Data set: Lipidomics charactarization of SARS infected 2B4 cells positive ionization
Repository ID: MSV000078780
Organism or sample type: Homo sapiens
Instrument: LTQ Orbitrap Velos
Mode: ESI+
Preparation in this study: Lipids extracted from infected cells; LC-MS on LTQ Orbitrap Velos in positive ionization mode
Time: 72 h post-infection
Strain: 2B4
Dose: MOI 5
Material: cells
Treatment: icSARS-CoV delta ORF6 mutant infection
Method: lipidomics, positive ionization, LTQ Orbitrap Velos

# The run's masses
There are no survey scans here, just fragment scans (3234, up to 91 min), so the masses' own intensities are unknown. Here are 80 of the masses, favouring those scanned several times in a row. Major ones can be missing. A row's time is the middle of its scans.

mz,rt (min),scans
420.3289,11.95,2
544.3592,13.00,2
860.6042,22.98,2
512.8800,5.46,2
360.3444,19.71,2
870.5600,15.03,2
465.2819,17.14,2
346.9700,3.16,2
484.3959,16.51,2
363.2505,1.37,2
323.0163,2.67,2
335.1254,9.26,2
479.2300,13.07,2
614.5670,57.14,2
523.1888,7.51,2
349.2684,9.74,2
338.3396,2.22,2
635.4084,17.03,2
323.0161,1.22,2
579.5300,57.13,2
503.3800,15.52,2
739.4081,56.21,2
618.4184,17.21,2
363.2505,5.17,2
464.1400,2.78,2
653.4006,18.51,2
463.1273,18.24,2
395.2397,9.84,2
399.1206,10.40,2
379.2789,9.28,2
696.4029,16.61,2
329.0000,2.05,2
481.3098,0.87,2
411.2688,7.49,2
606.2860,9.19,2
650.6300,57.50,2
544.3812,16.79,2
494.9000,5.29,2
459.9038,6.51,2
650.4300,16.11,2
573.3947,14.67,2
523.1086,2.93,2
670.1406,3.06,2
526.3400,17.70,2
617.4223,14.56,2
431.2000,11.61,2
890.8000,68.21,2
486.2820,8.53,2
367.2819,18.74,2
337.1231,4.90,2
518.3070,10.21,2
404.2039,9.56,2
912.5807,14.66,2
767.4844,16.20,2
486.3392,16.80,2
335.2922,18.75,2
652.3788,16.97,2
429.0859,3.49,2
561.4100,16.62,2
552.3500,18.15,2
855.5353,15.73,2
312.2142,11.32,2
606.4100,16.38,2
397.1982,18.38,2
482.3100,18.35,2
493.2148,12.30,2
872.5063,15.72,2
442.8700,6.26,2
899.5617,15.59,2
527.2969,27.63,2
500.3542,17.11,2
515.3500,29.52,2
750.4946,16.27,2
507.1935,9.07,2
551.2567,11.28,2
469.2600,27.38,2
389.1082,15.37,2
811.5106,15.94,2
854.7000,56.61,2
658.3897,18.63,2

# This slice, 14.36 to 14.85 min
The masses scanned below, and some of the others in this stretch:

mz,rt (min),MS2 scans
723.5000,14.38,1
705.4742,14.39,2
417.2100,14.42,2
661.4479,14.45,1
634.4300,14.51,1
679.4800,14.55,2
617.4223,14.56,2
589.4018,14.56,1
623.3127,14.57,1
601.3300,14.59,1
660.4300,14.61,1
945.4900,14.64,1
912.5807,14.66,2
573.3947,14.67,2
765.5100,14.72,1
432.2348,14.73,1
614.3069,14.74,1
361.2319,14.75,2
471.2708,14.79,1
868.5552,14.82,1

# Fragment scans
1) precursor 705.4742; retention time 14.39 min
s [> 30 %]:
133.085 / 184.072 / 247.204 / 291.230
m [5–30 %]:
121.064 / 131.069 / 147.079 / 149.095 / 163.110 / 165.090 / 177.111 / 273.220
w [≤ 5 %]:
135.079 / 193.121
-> Formula candidates: C37H69O12+, score 0.14. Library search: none.

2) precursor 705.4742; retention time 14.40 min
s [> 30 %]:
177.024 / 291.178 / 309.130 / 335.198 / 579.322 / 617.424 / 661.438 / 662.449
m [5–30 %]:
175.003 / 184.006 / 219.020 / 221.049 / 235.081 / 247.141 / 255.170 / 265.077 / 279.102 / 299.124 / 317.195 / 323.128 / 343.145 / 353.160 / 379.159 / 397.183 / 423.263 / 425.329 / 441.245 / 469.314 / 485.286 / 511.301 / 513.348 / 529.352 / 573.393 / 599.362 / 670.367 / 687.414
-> Best ion formula, uncertain: C37H69O12+. This scan alone may not settle the call.

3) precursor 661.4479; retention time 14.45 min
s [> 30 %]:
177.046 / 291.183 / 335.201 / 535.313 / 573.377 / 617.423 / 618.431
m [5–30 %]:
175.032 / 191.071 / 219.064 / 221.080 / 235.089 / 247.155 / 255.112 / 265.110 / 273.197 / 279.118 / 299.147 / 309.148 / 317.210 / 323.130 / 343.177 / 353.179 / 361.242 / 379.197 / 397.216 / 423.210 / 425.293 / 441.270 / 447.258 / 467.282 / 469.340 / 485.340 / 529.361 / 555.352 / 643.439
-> Best ion formula, uncertain: C35H65O11+. This scan alone may not settle the call. Confidence 0.83.
Fragment ions: 191.071 C11H11O3+ | 219.064 C12H11O4+ | 221.080 C12H13O4+ | 247.155 C12H23O5+ | 279.118 C22H15+ | 299.147 C15H23O6+ | 309.148 C20H21O3+ | 317.210 C20H29O3+ | 335.201 C23H27O2+ | 343.177 C17H27O7+ | 353.179 C15H29O9+ | 379.197 C17H31O9+ | 425.293 C24H41O6+ | 441.270 C20H41O10+ | 447.258 C22H39O9+ | 467.282 C22H43O10+ | 469.340 C23H49O9+ | 485.340 C27H49O7+ | 529.361 C25H53O11+ | 535.313 C26H47O11+ | 573.377 C34H53O7+ | 617.423 C33H61O10+ (loss of C2H4O) | 643.439 C35H63O10+ (loss of H2O)

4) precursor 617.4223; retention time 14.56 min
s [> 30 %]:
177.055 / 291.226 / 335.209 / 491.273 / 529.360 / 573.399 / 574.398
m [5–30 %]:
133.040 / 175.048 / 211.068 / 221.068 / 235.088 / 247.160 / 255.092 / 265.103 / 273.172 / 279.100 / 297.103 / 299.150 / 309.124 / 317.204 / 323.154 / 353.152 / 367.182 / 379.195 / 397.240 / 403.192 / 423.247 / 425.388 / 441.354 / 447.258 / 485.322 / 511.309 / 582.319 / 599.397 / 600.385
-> The ion is C33H61O10+. This scan alone may not settle the call. Much of the strong signal is not assigned to this ion.

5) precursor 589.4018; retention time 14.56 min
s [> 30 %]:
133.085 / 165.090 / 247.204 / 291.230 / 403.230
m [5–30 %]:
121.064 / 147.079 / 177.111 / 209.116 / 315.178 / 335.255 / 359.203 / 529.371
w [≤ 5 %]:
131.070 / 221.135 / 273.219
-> Ion C30H57N2O9+, likely [M+NH4]+ of C30H53NO9; structure open. Confidence 0.80.
Candidates for C30H53NO9 [M+NH4]+, with the chance of each: CCCCCCCCCc1ccc(OCCOCCOCCOCCOCCOCCOCCOC(N)=O)cc1 (in silico) 11% | none of these 89%
Fragment ions: 121.064 C8H9O+ | 131.070 C6H11O3+ | 133.085 C6H13O3+ | 147.079 C10H11O+ | 165.090 C10H13O2+ | 177.111 C8H17O4+ | 209.116 C12H17O3+ | 221.135 C10H21O5+ | 247.204 C17H27O+ | 273.219 C19H29O+ | 403.230 C20H35O8+ | 529.371 C29H53O8+ (loss of CH4N2O)

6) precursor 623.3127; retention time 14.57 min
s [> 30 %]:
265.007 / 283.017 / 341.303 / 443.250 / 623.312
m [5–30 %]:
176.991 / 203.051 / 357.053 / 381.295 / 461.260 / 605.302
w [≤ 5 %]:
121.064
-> Tentatively the lipid LPI 18:0 (C27H53O12P, [M+Na]+). This scan alone may not settle the call. Confidence 0.68.
Fragment ions: 121.064 C8H9O+ | 176.991 C3H7NaO5P+ | 203.051 C6H12NaO6+ | 341.303 C21H41O3+ | 443.250 C21H41NaO6P+ | 461.260 C21H43NaO7P+ | 605.302 C27H51NaO11P+ (loss of H2O) | 623.312 C27H53NaO12P+ (precursor)

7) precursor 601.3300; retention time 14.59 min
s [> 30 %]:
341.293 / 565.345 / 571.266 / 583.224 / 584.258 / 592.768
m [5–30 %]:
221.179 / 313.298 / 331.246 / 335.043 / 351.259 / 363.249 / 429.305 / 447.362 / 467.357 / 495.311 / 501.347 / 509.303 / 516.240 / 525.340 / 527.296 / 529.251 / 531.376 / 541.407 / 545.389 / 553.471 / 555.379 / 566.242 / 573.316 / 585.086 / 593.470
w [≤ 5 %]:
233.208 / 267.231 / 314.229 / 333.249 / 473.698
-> Elutes with scan 6, and together they fit one molecule, C27H53O12P, as [M+Na]+ there and [M+H]+ here. That would make the ion C27H54O12P+.

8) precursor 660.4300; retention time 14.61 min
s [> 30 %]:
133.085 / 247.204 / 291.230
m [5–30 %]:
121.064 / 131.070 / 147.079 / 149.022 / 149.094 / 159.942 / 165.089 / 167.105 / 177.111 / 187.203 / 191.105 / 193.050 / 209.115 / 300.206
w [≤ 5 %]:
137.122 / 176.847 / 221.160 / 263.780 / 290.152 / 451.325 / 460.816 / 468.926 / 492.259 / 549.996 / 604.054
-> Formula candidates: C34H62NO11+, score 0.16. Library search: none.

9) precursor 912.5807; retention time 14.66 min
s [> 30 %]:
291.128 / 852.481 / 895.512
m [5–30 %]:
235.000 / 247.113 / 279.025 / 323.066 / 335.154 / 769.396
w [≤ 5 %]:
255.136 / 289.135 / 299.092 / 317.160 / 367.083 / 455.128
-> Best ion formula, uncertain: C45H86NO17+. This scan alone may not settle the call. Much of the strong signal is not assigned to this ion.

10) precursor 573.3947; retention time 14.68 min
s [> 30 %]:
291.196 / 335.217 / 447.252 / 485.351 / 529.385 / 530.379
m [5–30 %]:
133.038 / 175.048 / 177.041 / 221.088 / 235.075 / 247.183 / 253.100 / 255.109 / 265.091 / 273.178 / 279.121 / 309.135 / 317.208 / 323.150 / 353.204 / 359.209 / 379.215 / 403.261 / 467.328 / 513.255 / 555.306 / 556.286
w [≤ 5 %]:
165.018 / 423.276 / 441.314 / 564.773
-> Ion C31H57O9+, likely [M+H]+ of C31H56O9; structure open. This scan alone may not settle the call. Confidence 0.85.
Candidates for C31H56O9 [M+H]+, with the chance of each: CCCCCCCCCc1ccc(OCCOCCOCCOCCOCCOCCOCCOCCO)cc1 43% | CCCCCCC(C)(C)c1ccc(OCCOCCOCCOCCOCCOCCOCCOCCO)cc1 3% | CCC(C)CCC(CC)c1ccc(OCCOCCOCCOCCOCCOCCOCCOCCO)cc1 3% | none of these 51%
Fragment ions: 165.018 C8H5O4+ | 235.075 C16H11O2+ | 255.109 C9H19O8+ | 265.091 C10H17O8+ | 279.121 C15H19O5+ | 291.196 C18H27O3+ | 309.135 C16H21O6+ | 441.314 C25H45O6+ | 447.252 C22H39O9+

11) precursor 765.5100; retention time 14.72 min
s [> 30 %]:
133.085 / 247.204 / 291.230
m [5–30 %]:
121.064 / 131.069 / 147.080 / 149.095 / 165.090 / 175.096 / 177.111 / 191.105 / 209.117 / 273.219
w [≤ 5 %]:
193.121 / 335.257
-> Best ion formula, uncertain: C38H73N2O13+. Confidence 0.56.
Fragment ions: 121.064 C8H9O+ | 131.069 C6H11O3+ | 133.085 C6H13O3+ | 147.080 C10H11O+ | 149.095 C10H13O+ | 165.090 C10H13O2+ | 175.096 C8H15O4+ | 177.111 C8H17O4+ | 191.105 C12H15O2+ | 193.121 C12H17O2+ | 209.117 C12H17O3+ | 247.204 C17H27O+ | 291.230 C19H31O2+ | 335.257 C21H35O3+

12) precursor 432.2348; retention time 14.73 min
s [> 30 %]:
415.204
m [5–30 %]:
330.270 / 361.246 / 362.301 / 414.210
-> Best ion formula, uncertain: C24H34NO6+. This scan alone may not settle the call.

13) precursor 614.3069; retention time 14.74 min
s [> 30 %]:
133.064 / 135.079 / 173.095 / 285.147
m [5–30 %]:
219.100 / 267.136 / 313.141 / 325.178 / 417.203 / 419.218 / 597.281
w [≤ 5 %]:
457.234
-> [M+NH4]+ of C37H40O7; a weak lead is CC(C)(c1ccc(OCC(O)COc2ccc(Cc3ccc(OCC4CO4)cc3)cc2)cc1)c1ccc(OCC2CO2)cc1 or something close to it. Confidence 0.51.
Fragment ions: 133.064 C9H9O+ | 135.079 C9H11O+ | 173.095 C12H13O+ | 219.100 C13H15O3+ | 267.136 C18H19O2+ | 285.147 C18H21O3+ | 313.141 C19H21O4+ | 325.178 C21H25O3+ | 417.203 C27H29O4+ | 419.218 C27H31O4+ | 457.234 C30H33O4+ | 597.281 C37H41O7+ (loss of NH3)

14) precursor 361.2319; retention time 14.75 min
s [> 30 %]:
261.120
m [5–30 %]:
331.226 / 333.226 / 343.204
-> Best ion formula, uncertain: C20H34NaO4+. This ion alone may not settle the call. Much of the strong signal is not assigned to this ion.

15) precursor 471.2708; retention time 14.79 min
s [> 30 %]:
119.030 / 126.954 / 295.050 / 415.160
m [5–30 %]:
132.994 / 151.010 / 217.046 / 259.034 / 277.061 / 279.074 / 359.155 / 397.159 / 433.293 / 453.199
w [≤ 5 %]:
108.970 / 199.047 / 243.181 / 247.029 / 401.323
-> Best ion formula, uncertain: C28H39O6+. This scan alone may not settle the call. Much of the strong signal is not assigned to this ion.

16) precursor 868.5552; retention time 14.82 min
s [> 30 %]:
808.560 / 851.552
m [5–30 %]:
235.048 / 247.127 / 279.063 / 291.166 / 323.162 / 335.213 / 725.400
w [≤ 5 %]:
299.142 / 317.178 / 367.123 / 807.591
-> Best ion formula, uncertain: C43H82NO16+. This scan alone may not settle the call. Confidence 0.87.
Fragment ions: 279.063 C17H11O4+ | 299.142 C22H19O+ | 323.162 C21H23O3+ | 367.123 C14H23O11+ | 725.400 C34H61O16+

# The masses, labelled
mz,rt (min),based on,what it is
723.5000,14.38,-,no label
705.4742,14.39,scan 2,tentatively C37H69O12+
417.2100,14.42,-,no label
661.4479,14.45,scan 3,tentatively C35H65O11+
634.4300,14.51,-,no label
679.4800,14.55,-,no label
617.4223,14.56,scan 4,probably C33H61O10+ (the spectrum may be mixed)
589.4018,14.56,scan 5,probably C30H53NO9 [M+NH4]+
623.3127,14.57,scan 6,"tentatively LPI 18:0, C27H53O12P [M+Na]+"
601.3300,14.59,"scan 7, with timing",probably [M+H]+ of the molecule that gives 623.3127 (tentatively LPI 18:0)
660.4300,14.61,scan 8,no label
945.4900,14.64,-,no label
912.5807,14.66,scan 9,tentatively C45H86NO17+ (the spectrum may be mixed)
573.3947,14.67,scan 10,probably C31H56O9 [M+H]+
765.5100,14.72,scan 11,tentatively C38H73N2O13+
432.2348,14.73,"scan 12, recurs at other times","tentatively C24H34NO6+ (perhaps background, or a peak's tail)"
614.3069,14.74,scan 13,"tentatively CC(C)(c1ccc(OCC(O)COc2ccc(Cc3ccc(OCC4CO4)cc3)cc2)cc1)c1ccc(OCC2CO2)cc1 or an isomer, C37H40O7 [M+NH4]+"
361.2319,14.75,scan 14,tentatively C20H34NaO4+ (the spectrum may be mixed)
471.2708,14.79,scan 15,tentatively C28H39O6+ (the spectrum may be mixed)
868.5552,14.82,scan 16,tentatively C43H82NO16+

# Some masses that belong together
- At 14.57 min, 2 masses probably come from one molecule, tentatively LPI 18:0 (C27H53O12P): 623.3127 [M+Na]+ and 601.3300 [M+H]+.